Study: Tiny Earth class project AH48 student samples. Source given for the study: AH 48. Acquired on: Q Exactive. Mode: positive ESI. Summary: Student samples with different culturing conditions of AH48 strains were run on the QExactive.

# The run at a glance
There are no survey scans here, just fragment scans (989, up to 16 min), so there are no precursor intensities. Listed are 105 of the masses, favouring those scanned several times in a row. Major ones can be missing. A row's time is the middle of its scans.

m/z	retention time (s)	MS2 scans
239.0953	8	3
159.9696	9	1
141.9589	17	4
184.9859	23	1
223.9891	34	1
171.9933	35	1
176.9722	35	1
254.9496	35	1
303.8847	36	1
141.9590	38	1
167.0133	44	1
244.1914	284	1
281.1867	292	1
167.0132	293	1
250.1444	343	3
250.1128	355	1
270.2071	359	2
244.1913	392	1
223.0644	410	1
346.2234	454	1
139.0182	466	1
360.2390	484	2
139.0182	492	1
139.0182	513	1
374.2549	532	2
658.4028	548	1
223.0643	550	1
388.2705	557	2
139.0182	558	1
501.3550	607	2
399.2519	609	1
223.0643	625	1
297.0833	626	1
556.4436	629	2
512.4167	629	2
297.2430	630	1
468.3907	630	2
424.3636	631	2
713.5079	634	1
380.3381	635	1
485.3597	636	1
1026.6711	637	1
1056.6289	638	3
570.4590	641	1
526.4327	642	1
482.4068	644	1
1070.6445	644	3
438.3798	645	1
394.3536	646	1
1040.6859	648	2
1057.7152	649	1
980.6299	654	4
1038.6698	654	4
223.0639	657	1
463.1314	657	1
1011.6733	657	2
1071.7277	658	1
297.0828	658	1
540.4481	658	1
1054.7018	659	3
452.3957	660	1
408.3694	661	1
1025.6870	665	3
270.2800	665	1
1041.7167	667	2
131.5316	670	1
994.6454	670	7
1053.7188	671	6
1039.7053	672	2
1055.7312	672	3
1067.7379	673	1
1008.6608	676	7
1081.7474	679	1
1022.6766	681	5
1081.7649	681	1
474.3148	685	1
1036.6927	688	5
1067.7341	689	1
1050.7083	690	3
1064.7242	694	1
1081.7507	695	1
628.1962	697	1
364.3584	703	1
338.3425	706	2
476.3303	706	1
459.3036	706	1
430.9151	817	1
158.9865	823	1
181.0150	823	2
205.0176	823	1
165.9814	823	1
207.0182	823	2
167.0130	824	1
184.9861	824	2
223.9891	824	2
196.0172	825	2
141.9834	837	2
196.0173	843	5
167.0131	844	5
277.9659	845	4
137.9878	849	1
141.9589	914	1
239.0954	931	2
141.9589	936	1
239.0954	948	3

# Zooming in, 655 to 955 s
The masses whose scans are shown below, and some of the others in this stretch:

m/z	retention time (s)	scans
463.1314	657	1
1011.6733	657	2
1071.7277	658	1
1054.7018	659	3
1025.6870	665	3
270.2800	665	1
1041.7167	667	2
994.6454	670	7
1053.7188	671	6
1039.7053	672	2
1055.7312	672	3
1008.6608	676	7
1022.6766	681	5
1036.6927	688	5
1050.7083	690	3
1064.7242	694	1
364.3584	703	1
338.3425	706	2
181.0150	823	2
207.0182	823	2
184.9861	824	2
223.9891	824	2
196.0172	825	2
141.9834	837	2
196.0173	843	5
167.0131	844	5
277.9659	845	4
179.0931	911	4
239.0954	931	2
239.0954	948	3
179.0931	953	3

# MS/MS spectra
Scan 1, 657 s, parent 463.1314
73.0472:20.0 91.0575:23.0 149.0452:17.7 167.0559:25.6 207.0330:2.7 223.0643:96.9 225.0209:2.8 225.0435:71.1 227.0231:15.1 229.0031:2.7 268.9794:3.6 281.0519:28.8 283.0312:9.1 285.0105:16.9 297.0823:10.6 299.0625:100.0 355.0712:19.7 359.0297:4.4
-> [M+H-2H2O]+ of C23H25F3N2O5S; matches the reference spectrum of C(F)(F)(F)Oc1ccc(N2CC(C)N(S(=O)(=O)c3cccc4c3CC(C(=O)O)C4)C(C)C2)cc1.
Peak formulas, by exact mass:
- 359.0297 C17H9F2N2O3S+
- 299.0625 C16H9F2N2O2+
- 297.0823 C20H10FN2+
- 281.0519 C16H7F2N2O+
- 91.0575 C4H11S+

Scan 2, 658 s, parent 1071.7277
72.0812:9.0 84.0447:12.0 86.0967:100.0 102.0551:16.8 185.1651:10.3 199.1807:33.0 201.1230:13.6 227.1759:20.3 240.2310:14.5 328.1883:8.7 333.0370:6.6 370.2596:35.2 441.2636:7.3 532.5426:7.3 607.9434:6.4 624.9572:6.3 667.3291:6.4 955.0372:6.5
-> [M+NH4]+ of C53H95N7O14; a weak lead is CCC(C)CCCCCCCCC(O)CC(=O)NC(CCC(=O)O)C(=O)NC(CC(C)C)C(=O)NC(CC(C)C)C(=O)NC(C(=O)NC(CC(=O)O)C(=O)NC(CC(C)C)C(=O)NC(CC(C)C)C(=O)O)C(C)C or something close to it.
Candidates for C53H95N7O14 [M+NH4]+, with the chance of each:
- CCC(C)CCCCCCCCC(O)CC(=O)NC(CCC(=O)O)C(=O)NC(CC(C)C)C(=O)NC(CC(C)C)C(=O)NC(C(=O)NC(CC(=O)O)C(=O)NC(CC(C)C)C(=O)NC(CC(C)C)C(=O)O)C(C)C, p=27%
- CC(C)CCCCCCCCCC(O)CC(=O)NC(CCC(=O)O)C(=O)NC(CC(C)C)C(=O)NC(CC(C)C)C(=O)NC(C(=O)NC(CC(=O)O)C(=O)NC(CC(C)C)C(=O)NC(CC(C)C)C(=O)O)C(C)C, p=19%
- Gageostatin B, CCC(C)CC(C)CCCCCC(O)CC(=O)NC(CCC(=O)O)C(=O)NC(CC(C)C)C(=O)NC(CC(C)C)C(=O)NC(C(=O)NC(CC(=O)O)C(=O)NC(CC(C)C)C(=O)NC(CC(C)C)C(=O)O)C(C)C, p=10%
- CCCCCCCCCCCCC(O)CC(=O)NC(CCC(=O)O)C(=O)NC(CC(C)C)C(=O)NC(CC(C)C)C(=O)NC(C(=O)NC(CC(=O)O)C(=O)NC(CC(C)C)C(=O)NC(CC(C)C)C(=O)O)C(C)C (in silico), p=3%
- none of these, p=41%
Peak formulas, by exact mass:
- 667.3291 C25H47N8O13+
- 227.1759 C12H23N2O2+
- 201.1230 C9H17N2O3+
- 199.1807 C11H23N2O+
- 185.1651 C10H21N2O+
- 102.0551 C4H8NO2+
- 86.0967 C5H12N+
- 84.0447 C4H6NO+
- 72.0812 C4H10N+

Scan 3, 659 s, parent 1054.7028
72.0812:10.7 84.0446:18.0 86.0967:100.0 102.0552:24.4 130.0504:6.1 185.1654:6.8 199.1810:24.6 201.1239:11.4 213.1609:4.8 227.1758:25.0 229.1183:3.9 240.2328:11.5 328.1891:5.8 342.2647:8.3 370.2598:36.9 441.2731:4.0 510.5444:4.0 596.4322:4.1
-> Elutes with scan 2, and together they fit one molecule, C53H95N7O14, as [M+NH4]+ there and [M+H]+ here. That would make the ion C53H96N7O14+.
Peak formulas, by exact mass:
- 240.2328 C15H30NO+
- 227.1758 C12H23N2O2+
- 213.1609 C11H21N2O2+
- 201.1239 C9H17N2O3+
- 199.1810 C11H23N2O+
- 185.1654 C10H21N2O+
- 130.0504 C5H8NO3+
- 102.0552 C4H8NO2+
- 86.0967 C5H12N+
- 84.0446 C4H6NO+
- 72.0812 C4H10N+

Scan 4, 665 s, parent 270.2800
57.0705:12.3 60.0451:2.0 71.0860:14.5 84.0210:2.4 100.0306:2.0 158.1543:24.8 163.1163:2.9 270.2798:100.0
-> C17H36NO+; most likely C17H35NO as [M+H]+. No structure assigned.
Candidates for C17H35NO [M+H]+, with the chance of each:
- N,N-bis(2-ethylhexyl)formamide, CCCCC(CC)CN(C=O)CC(CC)CCCC, p=28%
- N,N-dioctylformamide, CCCCCCCCN(C=O)CCCCCCCC, p=6%
- N-octylnonanamide, CCCCCCCCNC(=O)CCCCCCCC, p=4%
- none of these, p=62%
Peak formulas, by exact mass:
- 270.2798 precursor
- 158.1543 C9H20NO+
- 71.0860 C5H11+
- 60.0451 C2H6NO+
- 57.0705 C4H9+

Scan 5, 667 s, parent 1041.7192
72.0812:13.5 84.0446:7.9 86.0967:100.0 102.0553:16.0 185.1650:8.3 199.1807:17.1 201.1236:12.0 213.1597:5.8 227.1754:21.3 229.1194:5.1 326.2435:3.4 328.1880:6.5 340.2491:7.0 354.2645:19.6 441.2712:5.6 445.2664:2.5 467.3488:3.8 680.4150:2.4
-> Composition C52H97N8O13+; not identified further. Another ion of the same compound would help confirm this.
Peak formulas, by exact mass:
- 227.1754 C12H23N2O2+
- 213.1597 C11H21N2O2+
- 201.1236 C9H17N2O3+
- 199.1807 C11H23N2O+
- 185.1650 C10H21N2O+
- 102.0553 C4H8NO2+
- 86.0967 C5H12N+
- 84.0446 C4H6NO+
- 72.0812 C4H10N+

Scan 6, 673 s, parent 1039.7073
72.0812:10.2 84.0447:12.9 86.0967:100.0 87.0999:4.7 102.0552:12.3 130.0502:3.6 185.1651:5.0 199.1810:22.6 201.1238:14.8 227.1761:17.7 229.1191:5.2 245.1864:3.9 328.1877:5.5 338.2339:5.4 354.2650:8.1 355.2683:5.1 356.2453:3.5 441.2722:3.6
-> [M+NH4]+ of C52H91N7O13: Surfactin B, CC(C)CCCCCCCCC1CC(=O)NC(CCC(=O)O)C(=O)NC(CC(C)C)C(=O)NC(CC(C)C)C(=O)NC(C(C)C)C(=O)NC(CC(=O)O)C(=O)NC(CC(C)C)C(=O)NC(CC(C)C)C(=O)O1, or an isomer much like it. Likely class: Peptidomimetics.
Candidates for C52H91N7O13 [M+NH4]+, with the chance of each:
- Surfactin B, CC(C)CCCCCCCCC1CC(=O)NC(CCC(=O)O)C(=O)NC(CC(C)C)C(=O)NC(CC(C)C)C(=O)NC(C(C)C)C(=O)NC(CC(=O)O)C(=O)NC(CC(C)C)C(=O)NC(CC(C)C)C(=O)O1, p=17%
- Surfactin, CCCCCCCCCCCC1CC(=O)NC(CCC(=O)O)C(=O)NC(CC(C)C)C(=O)NC(CC(C)C)C(=O)NC(C(C)C)C(=O)NC(CC(=O)O)C(=O)NC(CC(C)C)C(=O)NC(CC(C)C)C(=O)O1, p=9%
- CCC(C)C1NC(=O)C(CC(C)C)NC(=O)C(CC(=O)O)NC(=O)C(C(C)C)NC(=O)C(CC(C)C)NC(=O)C(CC(C)C)NC(=O)C(CCC(=O)O)NC(=O)CC(CCCCCCCCC(C)C)OC1=O, p=6%
- CCC(C)CCCCCCCC1CC(=O)NC(CCC(=O)O)C(=O)NC(CC(C)C)C(=O)NC(CC(C)C)C(=O)NC(C(C)C)C(=O)NC(CC(=O)O)C(=O)NC(CC(C)C)C(=O)NC(CC(C)C)C(=O)O1, p=4%
- none of these, p=64%
Peak formulas, by exact mass:
- 355.2683 C13H35N6O5+
- 227.1761 C12H23N2O2+
- 201.1238 C9H17N2O3+
- 199.1810 C11H23N2O+
- 185.1651 C10H21N2O+
- 102.0552 C4H8NO2+
- 86.0967 C5H12N+
- 84.0447 C4H6NO+
- 72.0812 C4H10N+

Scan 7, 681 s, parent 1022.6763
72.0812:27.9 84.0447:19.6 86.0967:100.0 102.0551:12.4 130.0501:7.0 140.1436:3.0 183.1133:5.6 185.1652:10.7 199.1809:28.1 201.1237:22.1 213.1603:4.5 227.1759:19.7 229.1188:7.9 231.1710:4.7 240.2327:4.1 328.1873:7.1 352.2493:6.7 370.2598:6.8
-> Composition C52H92N7O13+; not identified further. Likely class: Peptidomimetics.
Peak formulas, by exact mass:
- 240.2327 C15H30NO+
- 231.1710 C11H23N2O3+
- 229.1188 C10H17N2O4+
- 227.1759 C12H23N2O2+
- 213.1603 C11H21N2O2+
- 201.1237 C9H17N2O3+
- 199.1809 C11H23N2O+
- 185.1652 C10H21N2O+
- 183.1133 C9H15N2O2+
- 130.0501 C5H8NO3+
- 102.0551 C4H8NO2+
- 86.0967 C5H12N+
- 84.0447 C4H6NO+
- 72.0812 C4H10N+

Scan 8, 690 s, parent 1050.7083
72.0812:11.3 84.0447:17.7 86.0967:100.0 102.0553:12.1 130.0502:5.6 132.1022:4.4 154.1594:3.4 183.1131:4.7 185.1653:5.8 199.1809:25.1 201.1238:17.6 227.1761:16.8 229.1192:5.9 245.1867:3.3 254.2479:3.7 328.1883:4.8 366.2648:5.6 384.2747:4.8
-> Composition C54H96N7O13+; not identified further. Likely class: Peptidomimetics.
Peak formulas, by exact mass:
- 227.1761 C12H23N2O2+
- 201.1238 C9H17N2O3+
- 199.1809 C11H23N2O+
- 185.1653 C10H21N2O+
- 183.1131 C9H15N2O2+
- 132.1022 C6H14NO2+
- 130.0502 C5H8NO3+
- 102.0553 C4H8NO2+
- 86.0967 C5H12N+
- 84.0447 C4H6NO+
- 72.0812 C4H10N+

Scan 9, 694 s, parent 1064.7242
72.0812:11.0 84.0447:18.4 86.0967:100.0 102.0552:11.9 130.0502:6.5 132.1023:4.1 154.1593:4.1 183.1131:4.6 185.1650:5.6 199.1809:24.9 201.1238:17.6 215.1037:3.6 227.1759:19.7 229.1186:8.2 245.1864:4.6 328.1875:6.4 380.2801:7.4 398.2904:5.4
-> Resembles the [M+H]+ spectrum of Surfactin B (CC(C)CCCCCCCCC1CC(=O)NC(CCC(=O)O)C(=O)NC(CC(C)C)C(=O)NC(CC(C)C)C(=O)NC(C(C)C)C(=O)NC(CC(=O)O)C(=O)NC(CC(C)C)C(=O)NC(CC(C)C)C(=O)O1, m/z 1022.6748); the precursor differs by +C3H6. (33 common, 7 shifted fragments) Formula C55H97N7O13, [M+H]+. Reads as C3H6 more (longer chain).
Peak formulas, by exact mass:
- 245.1864 C12H25N2O3+
- 229.1186 C10H17N2O4+
- 227.1759 C12H23N2O2+
- 201.1238 C9H17N2O3+
- 199.1809 C11H23N2O+
- 185.1650 C10H21N2O+
- 183.1131 C9H15N2O2+
- 154.1593 C10H20N+
- 132.1023 C6H14NO2+
- 130.0502 C5H8NO3+
- 102.0552 C4H8NO2+
- 86.0967 C5H12N+
- 84.0447 C4H6NO+

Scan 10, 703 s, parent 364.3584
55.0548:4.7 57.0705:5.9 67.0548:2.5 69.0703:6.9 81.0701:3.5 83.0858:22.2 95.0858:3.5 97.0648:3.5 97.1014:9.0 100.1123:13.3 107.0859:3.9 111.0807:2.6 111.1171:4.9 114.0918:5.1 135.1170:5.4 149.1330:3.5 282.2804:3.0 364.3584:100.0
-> C24H46NO+; most likely C24H45NO as [M+H]+. No structure assigned.
Peak formulas, by exact mass:
- 364.3584 precursor
- 282.2804 C18H36NO+ loss of C6H10
- 149.1330 C11H17+
- 135.1170 C10H15+
- 114.0918 C6H12NO+
- 111.1171 C8H15+
- 111.0807 C7H11O+
- 107.0859 C8H11+
- 100.1123 C6H14N+
- 97.1014 C7H13+
- 97.0648 C6H9O+
- 95.0858 C7H11+
- 83.0858 C6H11+
- 81.0701 C6H9+
- 69.0703 C5H9+
- 67.0548 C5H7+
- 57.0705 C4H9+
- 55.0548 C4H7+

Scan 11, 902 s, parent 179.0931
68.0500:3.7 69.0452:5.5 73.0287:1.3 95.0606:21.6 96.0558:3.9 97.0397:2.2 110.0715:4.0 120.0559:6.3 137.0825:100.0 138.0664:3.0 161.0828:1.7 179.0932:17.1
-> Composition C8H11N4O+; not identified further.
Peak formulas, by exact mass:
- 179.0932 precursor
- 137.0825 C6H9N4+ loss of C2H2O
- 120.0559 C6H6N3+ loss of C2H5NO
- 95.0606 C5H7N2+ loss of C3H4N2O
- 69.0452 C3H5N2+

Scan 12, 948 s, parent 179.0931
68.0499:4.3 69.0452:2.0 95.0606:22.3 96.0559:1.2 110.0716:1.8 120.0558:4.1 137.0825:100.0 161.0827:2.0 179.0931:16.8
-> Composition C8H11N4O+; not identified further.
Peak formulas, by exact mass:
- 179.0931 precursor
- 137.0825 C6H9N4+ loss of C2H2O
- 120.0558 C6H6N3+ loss of C2H5NO
- 95.0606 C5H7N2+ loss of C3H4N2O
- 68.0499 C4H6N+

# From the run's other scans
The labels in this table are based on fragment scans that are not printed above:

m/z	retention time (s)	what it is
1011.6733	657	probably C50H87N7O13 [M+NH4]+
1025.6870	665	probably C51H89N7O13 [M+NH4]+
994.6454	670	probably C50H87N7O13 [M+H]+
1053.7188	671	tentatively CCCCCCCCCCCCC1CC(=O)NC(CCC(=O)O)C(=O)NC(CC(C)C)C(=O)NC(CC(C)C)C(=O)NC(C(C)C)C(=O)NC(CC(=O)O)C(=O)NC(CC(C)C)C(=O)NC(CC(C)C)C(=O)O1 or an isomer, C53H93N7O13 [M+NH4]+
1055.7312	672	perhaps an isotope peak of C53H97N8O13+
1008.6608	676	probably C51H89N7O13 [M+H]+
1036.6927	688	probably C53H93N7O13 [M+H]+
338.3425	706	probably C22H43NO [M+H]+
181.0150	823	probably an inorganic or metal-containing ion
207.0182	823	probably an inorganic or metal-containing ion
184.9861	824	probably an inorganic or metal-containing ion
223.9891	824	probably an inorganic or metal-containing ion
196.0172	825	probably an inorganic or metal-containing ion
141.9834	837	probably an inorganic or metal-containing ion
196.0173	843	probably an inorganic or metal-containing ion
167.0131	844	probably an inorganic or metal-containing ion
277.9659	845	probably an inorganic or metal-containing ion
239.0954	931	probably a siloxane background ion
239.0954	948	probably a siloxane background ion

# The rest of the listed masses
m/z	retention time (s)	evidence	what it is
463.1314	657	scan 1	putatively CC1CN(c2ccc(OC(F)(F)F)cc2)CC(C)N1S(=O)(=O)c1cccc2c1CC(C(=O)O)C2, C23H25F3N2O5S [M+H-2H2O]+
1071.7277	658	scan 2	tentatively CCC(C)CCCCCCCCC(O)CC(=O)NC(CCC(=O)O)C(=O)NC(CC(C)C)C(=O)NC(CC(C)C)C(=O)NC(C(=O)NC(CC(=O)O)C(=O)NC(CC(C)C)C(=O)NC(CC(C)C)C(=O)O)C(C)C or an isomer, C53H95N7O14 [M+NH4]+
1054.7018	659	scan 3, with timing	probably [M+H]+ of the molecule that gives 1071.7277 (C53H95N7O14)
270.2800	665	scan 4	probably C17H35NO [M+H]+
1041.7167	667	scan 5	probably C52H97N8O13+
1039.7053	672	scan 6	Surfactin B or an isomer, C52H91N7O13 [M+NH4]+
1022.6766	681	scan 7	C52H92N7O13+
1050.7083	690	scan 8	C54H96N7O13+
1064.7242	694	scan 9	probably C55H97N7O13 [M+H]+
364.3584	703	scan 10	probably C24H45NO [M+H]+
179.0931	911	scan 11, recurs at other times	C8H11N4O+ (perhaps background, or a peak's tail)
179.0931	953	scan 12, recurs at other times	C8H11N4O+ (perhaps background, or a peak's tail)

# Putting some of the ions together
- At 658 s, 2 masses probably come from one molecule, tentatively CCC(C)CCCCCCCCC(O)CC(=O)NC(CCC(=O)O)C(=O)NC(CC(C)C)C(=O)NC(CC(C)C)C(=O)NC(C(=O)NC(CC(=O)O)C(=O)NC(CC(C)C)C(=O)NC(CC(C)C)C(=O)O)C(C)C or an isomer (C53H95N7O14): 1071.7277 [M+NH4]+ and 1054.7018 [M+H]+.